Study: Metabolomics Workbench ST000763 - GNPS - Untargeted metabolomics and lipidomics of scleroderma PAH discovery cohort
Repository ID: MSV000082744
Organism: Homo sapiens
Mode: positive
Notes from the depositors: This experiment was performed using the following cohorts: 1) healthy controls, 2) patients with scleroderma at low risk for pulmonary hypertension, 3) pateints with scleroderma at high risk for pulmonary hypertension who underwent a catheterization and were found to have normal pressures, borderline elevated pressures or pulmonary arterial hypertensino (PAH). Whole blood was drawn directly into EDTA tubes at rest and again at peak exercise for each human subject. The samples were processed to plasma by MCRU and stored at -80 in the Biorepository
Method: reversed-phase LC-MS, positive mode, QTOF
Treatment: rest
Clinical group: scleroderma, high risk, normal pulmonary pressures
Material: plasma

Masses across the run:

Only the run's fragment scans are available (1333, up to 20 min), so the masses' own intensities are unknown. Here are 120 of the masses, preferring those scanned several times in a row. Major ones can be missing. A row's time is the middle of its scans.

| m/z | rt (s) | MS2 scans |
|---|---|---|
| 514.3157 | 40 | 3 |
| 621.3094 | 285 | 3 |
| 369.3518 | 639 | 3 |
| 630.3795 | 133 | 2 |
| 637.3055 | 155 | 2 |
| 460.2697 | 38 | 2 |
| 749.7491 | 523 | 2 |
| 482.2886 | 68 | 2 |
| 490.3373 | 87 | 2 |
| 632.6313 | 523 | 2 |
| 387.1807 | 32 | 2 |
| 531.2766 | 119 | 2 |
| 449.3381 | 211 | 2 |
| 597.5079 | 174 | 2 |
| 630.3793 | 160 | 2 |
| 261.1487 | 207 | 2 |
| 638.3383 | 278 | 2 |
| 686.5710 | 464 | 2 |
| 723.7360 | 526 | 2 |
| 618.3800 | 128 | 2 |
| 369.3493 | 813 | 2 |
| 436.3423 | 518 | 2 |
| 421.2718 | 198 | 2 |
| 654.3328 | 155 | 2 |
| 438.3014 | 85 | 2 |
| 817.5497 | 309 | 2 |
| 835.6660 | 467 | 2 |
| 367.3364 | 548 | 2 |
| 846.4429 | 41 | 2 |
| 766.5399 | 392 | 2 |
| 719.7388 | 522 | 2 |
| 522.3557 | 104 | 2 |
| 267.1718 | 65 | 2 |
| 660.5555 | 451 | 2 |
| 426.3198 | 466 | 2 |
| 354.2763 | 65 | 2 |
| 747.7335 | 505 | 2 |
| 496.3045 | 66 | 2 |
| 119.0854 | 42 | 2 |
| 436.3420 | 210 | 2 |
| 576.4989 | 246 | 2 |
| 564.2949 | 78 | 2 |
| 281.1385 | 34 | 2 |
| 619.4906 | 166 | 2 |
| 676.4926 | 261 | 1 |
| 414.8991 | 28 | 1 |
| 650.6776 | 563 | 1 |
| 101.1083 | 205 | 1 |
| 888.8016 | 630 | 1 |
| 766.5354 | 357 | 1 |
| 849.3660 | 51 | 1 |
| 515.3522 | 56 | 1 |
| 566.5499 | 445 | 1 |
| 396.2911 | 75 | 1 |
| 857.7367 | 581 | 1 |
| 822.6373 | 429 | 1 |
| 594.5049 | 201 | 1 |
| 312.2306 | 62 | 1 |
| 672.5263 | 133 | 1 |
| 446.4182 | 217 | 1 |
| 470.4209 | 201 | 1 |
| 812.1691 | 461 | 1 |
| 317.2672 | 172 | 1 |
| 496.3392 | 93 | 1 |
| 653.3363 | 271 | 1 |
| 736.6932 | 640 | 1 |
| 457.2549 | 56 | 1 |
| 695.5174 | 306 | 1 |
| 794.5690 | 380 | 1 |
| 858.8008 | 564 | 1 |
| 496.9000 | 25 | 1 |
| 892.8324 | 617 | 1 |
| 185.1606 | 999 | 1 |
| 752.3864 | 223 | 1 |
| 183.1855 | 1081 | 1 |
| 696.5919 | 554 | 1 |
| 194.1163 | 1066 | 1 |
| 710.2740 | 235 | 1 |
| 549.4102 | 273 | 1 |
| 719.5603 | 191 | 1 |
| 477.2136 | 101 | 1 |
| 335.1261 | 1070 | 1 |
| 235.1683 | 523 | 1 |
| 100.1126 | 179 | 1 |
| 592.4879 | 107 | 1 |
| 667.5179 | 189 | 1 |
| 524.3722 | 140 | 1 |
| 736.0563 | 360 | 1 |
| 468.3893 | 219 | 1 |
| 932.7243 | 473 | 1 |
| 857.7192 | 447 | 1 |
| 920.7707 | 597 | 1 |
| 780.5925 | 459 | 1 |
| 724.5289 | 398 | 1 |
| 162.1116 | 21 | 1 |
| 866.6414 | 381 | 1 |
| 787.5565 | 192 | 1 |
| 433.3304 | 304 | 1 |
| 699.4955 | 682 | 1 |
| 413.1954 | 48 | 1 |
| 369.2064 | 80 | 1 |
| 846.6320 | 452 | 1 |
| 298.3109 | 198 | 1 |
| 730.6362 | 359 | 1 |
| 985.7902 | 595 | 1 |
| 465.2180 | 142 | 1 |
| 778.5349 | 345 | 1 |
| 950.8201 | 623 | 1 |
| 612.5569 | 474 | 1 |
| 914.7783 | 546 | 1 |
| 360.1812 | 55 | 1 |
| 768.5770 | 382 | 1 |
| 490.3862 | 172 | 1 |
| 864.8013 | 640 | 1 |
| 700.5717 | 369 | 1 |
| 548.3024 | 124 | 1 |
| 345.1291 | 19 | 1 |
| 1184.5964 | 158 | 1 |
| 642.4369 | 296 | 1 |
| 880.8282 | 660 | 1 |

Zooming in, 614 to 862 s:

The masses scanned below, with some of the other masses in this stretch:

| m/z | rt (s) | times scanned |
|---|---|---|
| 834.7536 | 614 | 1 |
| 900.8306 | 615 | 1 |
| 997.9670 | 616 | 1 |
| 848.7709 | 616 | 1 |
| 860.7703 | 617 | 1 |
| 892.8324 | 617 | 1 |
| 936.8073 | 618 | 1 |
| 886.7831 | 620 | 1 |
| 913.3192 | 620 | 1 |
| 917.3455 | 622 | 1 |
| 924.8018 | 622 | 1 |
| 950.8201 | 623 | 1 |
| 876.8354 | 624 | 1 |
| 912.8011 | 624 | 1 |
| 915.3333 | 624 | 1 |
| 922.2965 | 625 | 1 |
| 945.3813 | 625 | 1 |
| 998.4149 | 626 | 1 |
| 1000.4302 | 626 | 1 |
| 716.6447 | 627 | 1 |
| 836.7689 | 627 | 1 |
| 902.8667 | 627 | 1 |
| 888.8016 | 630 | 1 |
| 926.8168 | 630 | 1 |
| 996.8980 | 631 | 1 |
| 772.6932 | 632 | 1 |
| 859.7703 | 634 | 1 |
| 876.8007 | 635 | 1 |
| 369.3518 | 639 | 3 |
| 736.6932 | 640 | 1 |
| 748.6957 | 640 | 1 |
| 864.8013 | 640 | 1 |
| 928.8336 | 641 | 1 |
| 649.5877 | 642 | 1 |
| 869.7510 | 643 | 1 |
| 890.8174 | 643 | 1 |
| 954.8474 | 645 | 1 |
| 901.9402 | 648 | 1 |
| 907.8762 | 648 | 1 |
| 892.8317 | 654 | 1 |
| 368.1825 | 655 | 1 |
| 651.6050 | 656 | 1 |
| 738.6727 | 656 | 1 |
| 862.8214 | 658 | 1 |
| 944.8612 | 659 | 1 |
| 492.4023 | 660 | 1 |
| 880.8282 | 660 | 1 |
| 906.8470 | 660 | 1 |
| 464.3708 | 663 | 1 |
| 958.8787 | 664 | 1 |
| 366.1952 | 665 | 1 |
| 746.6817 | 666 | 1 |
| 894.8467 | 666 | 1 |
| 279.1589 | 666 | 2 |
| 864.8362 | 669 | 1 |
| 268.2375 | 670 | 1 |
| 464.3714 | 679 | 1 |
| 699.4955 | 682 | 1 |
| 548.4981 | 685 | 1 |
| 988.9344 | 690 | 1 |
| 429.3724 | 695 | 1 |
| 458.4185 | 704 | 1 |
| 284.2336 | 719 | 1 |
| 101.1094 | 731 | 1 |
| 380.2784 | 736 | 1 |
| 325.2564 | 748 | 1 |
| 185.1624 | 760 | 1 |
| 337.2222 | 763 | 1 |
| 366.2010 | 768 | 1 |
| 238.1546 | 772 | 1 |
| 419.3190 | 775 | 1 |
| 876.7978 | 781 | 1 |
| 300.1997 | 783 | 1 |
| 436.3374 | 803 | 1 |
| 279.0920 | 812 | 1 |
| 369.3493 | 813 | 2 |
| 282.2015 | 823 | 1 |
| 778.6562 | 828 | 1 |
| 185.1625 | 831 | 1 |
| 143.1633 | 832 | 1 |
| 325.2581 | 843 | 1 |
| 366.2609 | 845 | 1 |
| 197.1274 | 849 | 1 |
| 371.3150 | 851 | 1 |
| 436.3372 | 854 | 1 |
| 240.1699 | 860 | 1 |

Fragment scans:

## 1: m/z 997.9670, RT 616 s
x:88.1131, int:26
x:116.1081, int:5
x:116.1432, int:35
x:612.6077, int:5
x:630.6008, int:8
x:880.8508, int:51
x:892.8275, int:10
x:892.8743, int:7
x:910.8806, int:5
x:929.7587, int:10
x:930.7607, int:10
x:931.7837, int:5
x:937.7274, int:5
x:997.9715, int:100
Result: Low-mass fragments fit 116.1432 C7H18N+, 116.1081 C6H14NO+, 88.1131 C5H14N+.

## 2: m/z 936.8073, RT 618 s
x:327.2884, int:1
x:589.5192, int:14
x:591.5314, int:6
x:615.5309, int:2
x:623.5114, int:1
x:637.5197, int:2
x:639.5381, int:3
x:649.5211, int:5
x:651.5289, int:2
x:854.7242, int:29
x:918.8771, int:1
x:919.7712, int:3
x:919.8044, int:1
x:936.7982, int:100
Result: The ion is C60H106NO6+. Likely class: Glycerolipids. This scan alone may not settle the call.
Peak assignments:
  589.5192 C38H69O4+
  637.5197 C42H69O4+
  639.5381 C42H71O4+
  649.5211 C43H69O4+
  854.7242 C54H96NO6+ (C6H10 lost)
  919.7712 C60H103O6+ (NH3 lost)
  936.7982 C60H106NO6+ (precursor)

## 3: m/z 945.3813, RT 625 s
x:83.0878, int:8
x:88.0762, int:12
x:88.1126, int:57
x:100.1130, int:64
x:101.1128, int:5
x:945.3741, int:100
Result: Low-mass fragments fit 100.1130 C6H14N+, 88.1126 C5H14N+, 88.0762 C4H10NO+.

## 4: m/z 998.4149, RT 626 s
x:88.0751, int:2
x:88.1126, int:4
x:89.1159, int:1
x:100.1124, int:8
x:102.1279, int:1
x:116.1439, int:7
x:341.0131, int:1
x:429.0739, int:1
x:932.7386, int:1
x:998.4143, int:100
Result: Low-mass fragments fit 116.1439 C7H18N+, 102.1279 C6H16N+, 100.1124 C6H14N+, 88.1126 C5H14N+, 88.0751 C4H10NO+.

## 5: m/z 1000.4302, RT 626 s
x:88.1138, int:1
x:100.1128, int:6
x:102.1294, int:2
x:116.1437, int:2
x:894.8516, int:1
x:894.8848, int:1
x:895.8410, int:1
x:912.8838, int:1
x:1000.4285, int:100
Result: Low-mass fragments fit 116.1437 C7H18N+, 100.1128 C6H14N+.

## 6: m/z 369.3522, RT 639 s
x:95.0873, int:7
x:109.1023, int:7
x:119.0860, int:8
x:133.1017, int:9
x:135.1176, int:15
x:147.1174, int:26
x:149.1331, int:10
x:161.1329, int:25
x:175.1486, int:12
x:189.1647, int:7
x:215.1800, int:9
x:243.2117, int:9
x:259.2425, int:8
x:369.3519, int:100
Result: The ion is C27H45+.
Peak assignments:
  109.1023 C8H13+
  119.0860 C9H11+
  133.1017 C10H13+
  135.1176 C10H15+
  147.1174 C11H15+
  149.1331 C11H17+
  161.1329 C12H17+
  175.1486 C13H19+ (C14H26 lost)
  189.1647 C14H21+ (C13H24 lost)
  215.1800 C16H23+ (C11H22 lost)
  243.2117 C18H27+ (C9H18 lost)
  259.2425 C19H31+ (C8H14 lost)
  369.3519 C27H45+ (precursor)

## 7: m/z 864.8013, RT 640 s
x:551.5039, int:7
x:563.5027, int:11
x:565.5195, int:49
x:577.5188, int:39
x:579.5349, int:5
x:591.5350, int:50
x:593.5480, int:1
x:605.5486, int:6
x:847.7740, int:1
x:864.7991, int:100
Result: triacylglycerol; TG 51:1; C54H102O6; [M+NH4]+.
Peak assignments:
  551.5039 C35H67O4+
  563.5027 C36H67O4+
  565.5195 C36H69O4+
  577.5188 C37H69O4+
  579.5349 C37H71O4+
  591.5350 C38H71O4+
  605.5486 C39H73O4+
  864.7991 C54H106NO6+ (precursor)

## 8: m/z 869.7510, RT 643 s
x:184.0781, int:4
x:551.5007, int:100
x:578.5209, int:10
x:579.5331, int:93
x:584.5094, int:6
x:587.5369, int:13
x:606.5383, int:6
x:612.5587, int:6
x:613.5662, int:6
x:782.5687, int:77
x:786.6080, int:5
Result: Appears at about the same time as scan 7, and together they fit one molecule, C54H102O6, as [M+NH4]+ there and [M+Na]+ here. The ion is then C54H102NaO6+.
Peak assignments:
  551.5007 C33H68NaO4+
  587.5369 C37H72NaO3+

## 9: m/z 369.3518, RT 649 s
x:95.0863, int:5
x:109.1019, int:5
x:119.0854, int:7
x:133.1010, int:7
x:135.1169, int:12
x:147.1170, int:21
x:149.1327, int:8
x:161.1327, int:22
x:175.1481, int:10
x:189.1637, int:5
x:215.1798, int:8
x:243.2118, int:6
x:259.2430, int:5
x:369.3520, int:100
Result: The ion is C27H45+. Likely class: Steroids and steroid derivatives.
Peak assignments:
  95.0863 C7H11+
  109.1019 C8H13+
  119.0854 C9H11+
  133.1010 C10H13+
  135.1169 C10H15+
  147.1170 C11H15+
  149.1327 C11H17+
  161.1327 C12H17+
  175.1481 C13H19+ (C14H26 lost)
  189.1637 C14H21+ (C13H24 lost)
  215.1798 C16H23+ (C11H22 lost)
  243.2118 C18H27+ (C9H18 lost)
  259.2430 C19H31+ (C8H14 lost)
  369.3520 C27H45+ (precursor)

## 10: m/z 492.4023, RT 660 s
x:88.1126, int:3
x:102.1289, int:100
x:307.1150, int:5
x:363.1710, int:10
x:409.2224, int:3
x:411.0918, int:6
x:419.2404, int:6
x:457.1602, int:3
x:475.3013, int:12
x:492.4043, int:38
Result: Low-mass fragments fit 102.1289 C6H16N+. Formula candidates: C30H54NO4+, score 0.12.

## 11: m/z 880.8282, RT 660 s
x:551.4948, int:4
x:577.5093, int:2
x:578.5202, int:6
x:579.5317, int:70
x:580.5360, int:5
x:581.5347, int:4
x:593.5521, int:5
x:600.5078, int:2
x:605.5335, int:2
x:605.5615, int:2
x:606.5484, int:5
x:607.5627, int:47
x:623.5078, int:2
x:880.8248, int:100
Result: Ion formula probably C55H108NO6+. What was isolated is the M+2 isotope of that ion.

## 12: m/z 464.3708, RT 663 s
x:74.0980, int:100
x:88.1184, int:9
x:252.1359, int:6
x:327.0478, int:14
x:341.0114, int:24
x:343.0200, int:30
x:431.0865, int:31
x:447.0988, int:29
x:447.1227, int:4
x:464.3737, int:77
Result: Ion formula probably C28H50NO4+. This scan alone may not settle the call. Much of the strong signal is not assigned to this ion.

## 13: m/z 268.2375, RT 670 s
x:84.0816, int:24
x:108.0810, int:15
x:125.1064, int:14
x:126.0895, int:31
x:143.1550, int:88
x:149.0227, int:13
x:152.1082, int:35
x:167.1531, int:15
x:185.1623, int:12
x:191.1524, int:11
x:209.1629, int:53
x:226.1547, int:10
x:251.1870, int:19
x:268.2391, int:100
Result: Low-mass fragments fit 143.1550 C8H19N2+, 108.0810 C7H10N+, 84.0816 C5H10N+. Commonly read as 84.0816 (lysine or pipecolate immonium), though other structures fit.

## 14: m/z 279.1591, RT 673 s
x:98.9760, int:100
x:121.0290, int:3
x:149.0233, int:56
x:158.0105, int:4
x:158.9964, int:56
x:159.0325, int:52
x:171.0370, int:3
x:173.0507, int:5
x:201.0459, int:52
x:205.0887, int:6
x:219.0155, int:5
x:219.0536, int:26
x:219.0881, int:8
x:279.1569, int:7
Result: Probably not a sample metabolite as such: calcium adduct ion, CaC10H27N2O4+.

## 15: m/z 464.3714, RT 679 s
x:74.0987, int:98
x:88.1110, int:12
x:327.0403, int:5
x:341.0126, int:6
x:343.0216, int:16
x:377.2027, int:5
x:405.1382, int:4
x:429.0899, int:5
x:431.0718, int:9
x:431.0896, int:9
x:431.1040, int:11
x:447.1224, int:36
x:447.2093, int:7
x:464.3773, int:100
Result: Ion formula probably C28H50NO4+. This scan alone may not settle the call.

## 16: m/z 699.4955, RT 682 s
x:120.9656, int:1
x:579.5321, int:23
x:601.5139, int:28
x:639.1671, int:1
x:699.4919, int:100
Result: The ion is C37H73NaO8P+. This scan alone may not settle the call.

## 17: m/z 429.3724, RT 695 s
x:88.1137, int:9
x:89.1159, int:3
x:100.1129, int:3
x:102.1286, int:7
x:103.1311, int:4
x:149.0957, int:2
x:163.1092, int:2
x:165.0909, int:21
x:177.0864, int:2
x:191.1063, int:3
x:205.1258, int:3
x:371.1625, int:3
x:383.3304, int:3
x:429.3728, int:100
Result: The ion is C29H49O2+. This scan alone may not settle the call.

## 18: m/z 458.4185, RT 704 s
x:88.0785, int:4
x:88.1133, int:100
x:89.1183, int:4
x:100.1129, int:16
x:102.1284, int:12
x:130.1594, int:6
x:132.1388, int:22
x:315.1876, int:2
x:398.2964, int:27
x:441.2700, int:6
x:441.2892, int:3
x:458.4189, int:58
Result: Formula candidates: C27H56NO4+, score 0.50. Under C27H56NO4+: assigned ions: 132.1388 C7H18NO+, 130.1594 C8H20N+, 102.1284 C6H16N+, 100.1129 C6H14N+, 88.1133 C5H14N+.

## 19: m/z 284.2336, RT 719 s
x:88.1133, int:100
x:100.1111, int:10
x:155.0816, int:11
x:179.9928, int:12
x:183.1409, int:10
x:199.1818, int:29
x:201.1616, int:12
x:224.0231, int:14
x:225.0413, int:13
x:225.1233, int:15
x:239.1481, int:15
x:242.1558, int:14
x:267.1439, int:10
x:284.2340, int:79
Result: Low-mass fragments fit 88.1133 C5H14N+. Formula candidates: C15H30N3O2+, score 0.14.

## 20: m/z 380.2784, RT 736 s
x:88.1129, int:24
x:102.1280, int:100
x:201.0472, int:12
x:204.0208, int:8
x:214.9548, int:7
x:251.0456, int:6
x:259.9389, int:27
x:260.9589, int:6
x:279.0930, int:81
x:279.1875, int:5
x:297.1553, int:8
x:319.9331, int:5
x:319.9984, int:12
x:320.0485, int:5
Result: Low-mass fragments fit 102.1280 C6H16N+, 88.1129 C5H14N+.

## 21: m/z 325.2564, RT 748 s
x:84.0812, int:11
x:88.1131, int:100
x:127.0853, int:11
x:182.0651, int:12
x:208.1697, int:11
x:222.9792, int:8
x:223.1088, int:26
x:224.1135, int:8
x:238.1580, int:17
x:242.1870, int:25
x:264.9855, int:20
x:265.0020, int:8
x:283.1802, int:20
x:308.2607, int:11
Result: Low-mass fragments fit 88.1131 C5H14N+, 84.0812 C5H10N+.

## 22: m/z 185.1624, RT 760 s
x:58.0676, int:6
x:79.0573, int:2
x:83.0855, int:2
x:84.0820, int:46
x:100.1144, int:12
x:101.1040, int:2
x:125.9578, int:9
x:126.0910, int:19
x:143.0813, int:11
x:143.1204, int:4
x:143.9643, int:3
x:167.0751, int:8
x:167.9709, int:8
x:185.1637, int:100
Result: Not annotated.

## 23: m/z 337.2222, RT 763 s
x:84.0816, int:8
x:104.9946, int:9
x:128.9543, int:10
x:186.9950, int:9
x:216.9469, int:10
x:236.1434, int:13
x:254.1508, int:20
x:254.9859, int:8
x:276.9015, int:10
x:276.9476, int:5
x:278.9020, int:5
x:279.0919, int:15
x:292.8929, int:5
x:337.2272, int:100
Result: Low-mass fragments fit 84.0816 C5H10N+. Commonly read as 84.0816 (lysine or pipecolate immonium), though other structures fit.

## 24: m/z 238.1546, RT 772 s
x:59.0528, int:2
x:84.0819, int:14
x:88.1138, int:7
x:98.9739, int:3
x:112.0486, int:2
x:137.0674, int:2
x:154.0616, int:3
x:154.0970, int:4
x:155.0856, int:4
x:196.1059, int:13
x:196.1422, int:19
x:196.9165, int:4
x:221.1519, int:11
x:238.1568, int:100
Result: Low-mass fragments fit 84.0819 C5H10N+. Commonly read as 84.0819 (lysine or pipecolate immonium), though other structures fit.

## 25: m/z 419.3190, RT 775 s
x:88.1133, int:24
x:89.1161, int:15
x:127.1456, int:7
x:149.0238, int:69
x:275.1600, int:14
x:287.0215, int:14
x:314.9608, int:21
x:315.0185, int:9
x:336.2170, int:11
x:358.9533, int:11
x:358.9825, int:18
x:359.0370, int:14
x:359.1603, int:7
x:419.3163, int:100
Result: Low-mass fragments fit 88.1133 C5H14N+.

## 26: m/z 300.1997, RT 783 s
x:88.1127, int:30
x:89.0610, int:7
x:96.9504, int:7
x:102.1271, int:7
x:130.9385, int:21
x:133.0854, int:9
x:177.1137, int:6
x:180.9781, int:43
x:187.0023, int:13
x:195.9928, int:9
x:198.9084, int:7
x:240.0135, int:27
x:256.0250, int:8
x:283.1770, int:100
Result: Low-mass fragments fit 102.1271 C6H16N+, 89.0610 C4H9O2+, 88.1127 C5H14N+.

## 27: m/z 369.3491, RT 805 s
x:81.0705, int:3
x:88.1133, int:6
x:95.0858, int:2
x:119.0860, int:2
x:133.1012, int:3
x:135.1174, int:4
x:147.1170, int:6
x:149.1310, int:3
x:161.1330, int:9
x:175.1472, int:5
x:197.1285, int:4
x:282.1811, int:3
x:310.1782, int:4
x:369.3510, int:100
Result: Low-mass fragments fit 161.1330 C12H17+, 147.1170 C11H15+, 135.1174 C10H15+, 133.1012 C10H13+, 119.0860 C9H11+, 95.0858 C7H11+, 88.1133 C5H14N+, 81.0705 C6H9+. Formula candidates: C22H45N2O2+, score 0.27.

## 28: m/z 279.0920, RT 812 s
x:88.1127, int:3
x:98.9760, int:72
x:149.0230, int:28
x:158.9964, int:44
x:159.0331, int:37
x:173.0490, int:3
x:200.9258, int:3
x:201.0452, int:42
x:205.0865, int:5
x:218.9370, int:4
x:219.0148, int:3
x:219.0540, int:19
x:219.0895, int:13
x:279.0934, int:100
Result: Likely metal adduct ion.

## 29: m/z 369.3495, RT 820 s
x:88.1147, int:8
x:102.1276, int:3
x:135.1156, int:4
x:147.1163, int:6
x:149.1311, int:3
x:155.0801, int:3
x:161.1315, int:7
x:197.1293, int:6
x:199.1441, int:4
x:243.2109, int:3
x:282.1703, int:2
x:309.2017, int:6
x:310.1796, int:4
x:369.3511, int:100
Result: Ion formula probably C27H45+.

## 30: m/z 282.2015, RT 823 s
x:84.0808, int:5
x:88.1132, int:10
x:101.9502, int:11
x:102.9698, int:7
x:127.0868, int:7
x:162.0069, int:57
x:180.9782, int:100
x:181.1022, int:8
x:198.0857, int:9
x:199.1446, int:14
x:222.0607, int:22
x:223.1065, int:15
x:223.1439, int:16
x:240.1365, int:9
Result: Low-mass fragments fit 88.1132 C5H14N+, 84.0808 C5H10N+.

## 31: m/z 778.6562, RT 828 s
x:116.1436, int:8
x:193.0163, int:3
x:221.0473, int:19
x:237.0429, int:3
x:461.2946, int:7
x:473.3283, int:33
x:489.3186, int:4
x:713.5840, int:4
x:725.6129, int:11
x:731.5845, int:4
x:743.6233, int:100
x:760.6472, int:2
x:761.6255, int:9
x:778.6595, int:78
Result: Precursor loses H2O + NH3 to 743.6233. Low-mass fragments fit 116.1436 C7H18N+.

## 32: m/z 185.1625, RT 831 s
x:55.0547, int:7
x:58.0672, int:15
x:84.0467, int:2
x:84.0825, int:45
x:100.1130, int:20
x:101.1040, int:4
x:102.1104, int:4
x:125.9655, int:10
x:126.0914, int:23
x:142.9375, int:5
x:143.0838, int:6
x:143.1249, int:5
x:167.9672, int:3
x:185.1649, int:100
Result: No confident match or formula.

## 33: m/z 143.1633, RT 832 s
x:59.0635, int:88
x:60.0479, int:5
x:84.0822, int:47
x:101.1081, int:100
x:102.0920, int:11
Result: Unknown.

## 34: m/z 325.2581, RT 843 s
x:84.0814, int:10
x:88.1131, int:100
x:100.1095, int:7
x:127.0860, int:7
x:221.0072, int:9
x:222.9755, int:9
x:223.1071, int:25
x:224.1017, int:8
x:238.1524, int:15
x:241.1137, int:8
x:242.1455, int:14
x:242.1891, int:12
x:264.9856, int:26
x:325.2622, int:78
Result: Low-mass fragments fit 88.1131 C5H14N+, 84.0814 C5H10N+.

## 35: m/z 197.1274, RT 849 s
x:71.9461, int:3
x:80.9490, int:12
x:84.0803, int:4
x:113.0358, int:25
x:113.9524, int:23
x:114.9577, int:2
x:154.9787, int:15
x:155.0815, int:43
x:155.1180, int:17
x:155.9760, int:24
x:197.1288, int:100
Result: Ion formula probably C10H17N2O2+. This spectrum alone may not be enough to confirm it.
Peak assignments:
  84.0803 C5H10N+ (C5H7NO2 lost)
  113.0358 C4H5N2O2+ (C6H12 lost)
  155.0815 C7H11N2O2+ (C3H6 lost)
  155.1180 C8H15N2O+ (C2H2O lost)
  197.1288 C10H17N2O2+ (precursor)

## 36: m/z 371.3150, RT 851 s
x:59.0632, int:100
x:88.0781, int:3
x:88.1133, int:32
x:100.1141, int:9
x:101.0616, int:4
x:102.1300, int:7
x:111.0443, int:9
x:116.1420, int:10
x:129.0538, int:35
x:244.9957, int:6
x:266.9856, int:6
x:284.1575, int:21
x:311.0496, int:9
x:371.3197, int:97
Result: The ion is C22H43O4+. This scan alone may not settle the call.

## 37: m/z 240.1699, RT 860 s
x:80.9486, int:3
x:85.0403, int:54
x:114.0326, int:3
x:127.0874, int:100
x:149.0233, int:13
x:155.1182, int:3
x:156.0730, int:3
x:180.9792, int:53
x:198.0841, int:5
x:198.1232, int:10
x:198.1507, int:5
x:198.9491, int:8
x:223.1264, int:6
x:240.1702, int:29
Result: Precursor loses C3H6 to 198.1232. Low-mass fragments fit 127.0874 C6H11N2O+, 85.0403 C3H5N2O+.

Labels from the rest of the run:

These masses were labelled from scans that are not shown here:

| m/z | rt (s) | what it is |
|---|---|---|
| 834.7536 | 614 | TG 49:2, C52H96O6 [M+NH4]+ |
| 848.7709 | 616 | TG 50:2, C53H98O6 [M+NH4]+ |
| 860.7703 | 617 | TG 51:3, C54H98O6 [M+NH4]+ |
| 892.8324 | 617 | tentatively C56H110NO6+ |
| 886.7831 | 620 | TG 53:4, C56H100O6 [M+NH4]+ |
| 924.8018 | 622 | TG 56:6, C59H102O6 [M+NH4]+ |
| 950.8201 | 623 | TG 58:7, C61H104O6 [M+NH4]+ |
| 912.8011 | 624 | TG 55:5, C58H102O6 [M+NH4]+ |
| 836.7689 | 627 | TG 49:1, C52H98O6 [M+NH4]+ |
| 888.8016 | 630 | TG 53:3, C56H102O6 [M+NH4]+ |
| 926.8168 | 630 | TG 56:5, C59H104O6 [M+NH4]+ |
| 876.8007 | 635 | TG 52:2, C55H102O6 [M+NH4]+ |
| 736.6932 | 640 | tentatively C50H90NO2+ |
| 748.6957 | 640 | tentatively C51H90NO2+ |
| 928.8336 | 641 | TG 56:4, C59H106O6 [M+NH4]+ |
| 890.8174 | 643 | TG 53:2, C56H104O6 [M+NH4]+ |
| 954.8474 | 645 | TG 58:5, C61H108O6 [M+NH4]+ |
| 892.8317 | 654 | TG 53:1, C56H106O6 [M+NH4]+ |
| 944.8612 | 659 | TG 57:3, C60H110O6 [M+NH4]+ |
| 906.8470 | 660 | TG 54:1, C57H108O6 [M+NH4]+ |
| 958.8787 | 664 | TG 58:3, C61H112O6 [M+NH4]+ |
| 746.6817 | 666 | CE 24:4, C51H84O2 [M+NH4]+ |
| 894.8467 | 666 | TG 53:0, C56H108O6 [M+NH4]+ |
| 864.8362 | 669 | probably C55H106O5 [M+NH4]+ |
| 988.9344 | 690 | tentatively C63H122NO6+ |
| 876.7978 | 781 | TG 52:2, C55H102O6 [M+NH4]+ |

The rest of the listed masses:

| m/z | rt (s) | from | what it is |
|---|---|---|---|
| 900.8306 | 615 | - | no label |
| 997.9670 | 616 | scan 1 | no label |
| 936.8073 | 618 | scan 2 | probably C60H106NO6+ |
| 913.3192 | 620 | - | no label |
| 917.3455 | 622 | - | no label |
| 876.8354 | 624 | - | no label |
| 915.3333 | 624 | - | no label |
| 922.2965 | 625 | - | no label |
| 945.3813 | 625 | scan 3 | no label |
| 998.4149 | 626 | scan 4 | no label |
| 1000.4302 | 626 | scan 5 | no label |
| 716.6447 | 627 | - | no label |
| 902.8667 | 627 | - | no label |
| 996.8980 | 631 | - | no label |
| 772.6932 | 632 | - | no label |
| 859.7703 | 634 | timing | probably [M+H]+ of the molecule that gives 876.8007 (TG 52:2) |
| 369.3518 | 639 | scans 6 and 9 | C27H45+ |
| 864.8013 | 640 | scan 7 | TG 51:1, C54H102O6 [M+NH4]+ |
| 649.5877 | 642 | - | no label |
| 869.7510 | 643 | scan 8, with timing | probably [M+Na]+ of the molecule that gives 864.8013 (TG 51:1) |
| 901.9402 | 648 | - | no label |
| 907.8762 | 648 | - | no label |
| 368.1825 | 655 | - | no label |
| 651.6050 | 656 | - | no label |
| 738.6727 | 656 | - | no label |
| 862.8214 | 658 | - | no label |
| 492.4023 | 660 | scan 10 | no label |
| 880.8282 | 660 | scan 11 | perhaps an isotope peak of C55H108NO6+ |
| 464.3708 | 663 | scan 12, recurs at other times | tentatively C28H50NO4+ (the spectrum may be mixed) (perhaps background, or a peak's tail) |
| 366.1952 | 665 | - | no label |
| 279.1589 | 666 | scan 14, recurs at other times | probably a calcium adduct ion (perhaps background, or a peak's tail) |
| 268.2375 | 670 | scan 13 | no label |
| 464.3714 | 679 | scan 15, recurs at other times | tentatively C28H50NO4+ (perhaps background, or a peak's tail) |
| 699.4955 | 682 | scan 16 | probably C37H73NaO8P+ |
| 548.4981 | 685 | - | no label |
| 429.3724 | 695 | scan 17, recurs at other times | probably C29H49O2+ (perhaps background, or a peak's tail) |
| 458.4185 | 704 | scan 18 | no label |
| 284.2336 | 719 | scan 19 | no label |
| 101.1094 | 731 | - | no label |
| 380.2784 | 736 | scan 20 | no label |
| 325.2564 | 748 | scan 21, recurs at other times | no label (perhaps background, or a peak's tail) |
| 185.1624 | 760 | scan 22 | no label |
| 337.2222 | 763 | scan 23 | no label |
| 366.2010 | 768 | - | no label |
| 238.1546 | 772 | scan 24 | no label |
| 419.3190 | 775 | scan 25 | no label |
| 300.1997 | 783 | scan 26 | no label |
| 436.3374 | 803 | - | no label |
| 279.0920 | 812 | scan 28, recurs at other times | probably a metal adduct ion (perhaps background, or a peak's tail) |
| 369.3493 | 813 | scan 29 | tentatively C27H45+ |
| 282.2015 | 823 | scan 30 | no label |
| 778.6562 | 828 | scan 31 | no label |
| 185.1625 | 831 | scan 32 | no label |
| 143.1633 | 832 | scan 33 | no label |
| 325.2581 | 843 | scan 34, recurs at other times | no label (perhaps background, or a peak's tail) |
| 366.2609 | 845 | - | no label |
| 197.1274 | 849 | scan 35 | tentatively C10H17N2O2+ |
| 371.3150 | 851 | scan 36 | probably C22H43O4+ |
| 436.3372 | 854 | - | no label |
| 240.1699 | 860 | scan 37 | no label |

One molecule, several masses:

- At 635 s, 2 masses probably come from one molecule, TG 52:2 (C55H102O6): 876.8007 [M+NH4]+ and 859.7703 [M+H]+.
- At 640 s, 2 masses probably come from one molecule, TG 51:1 (C54H102O6): 864.8013 [M+NH4]+ and 869.7510 [M+Na]+.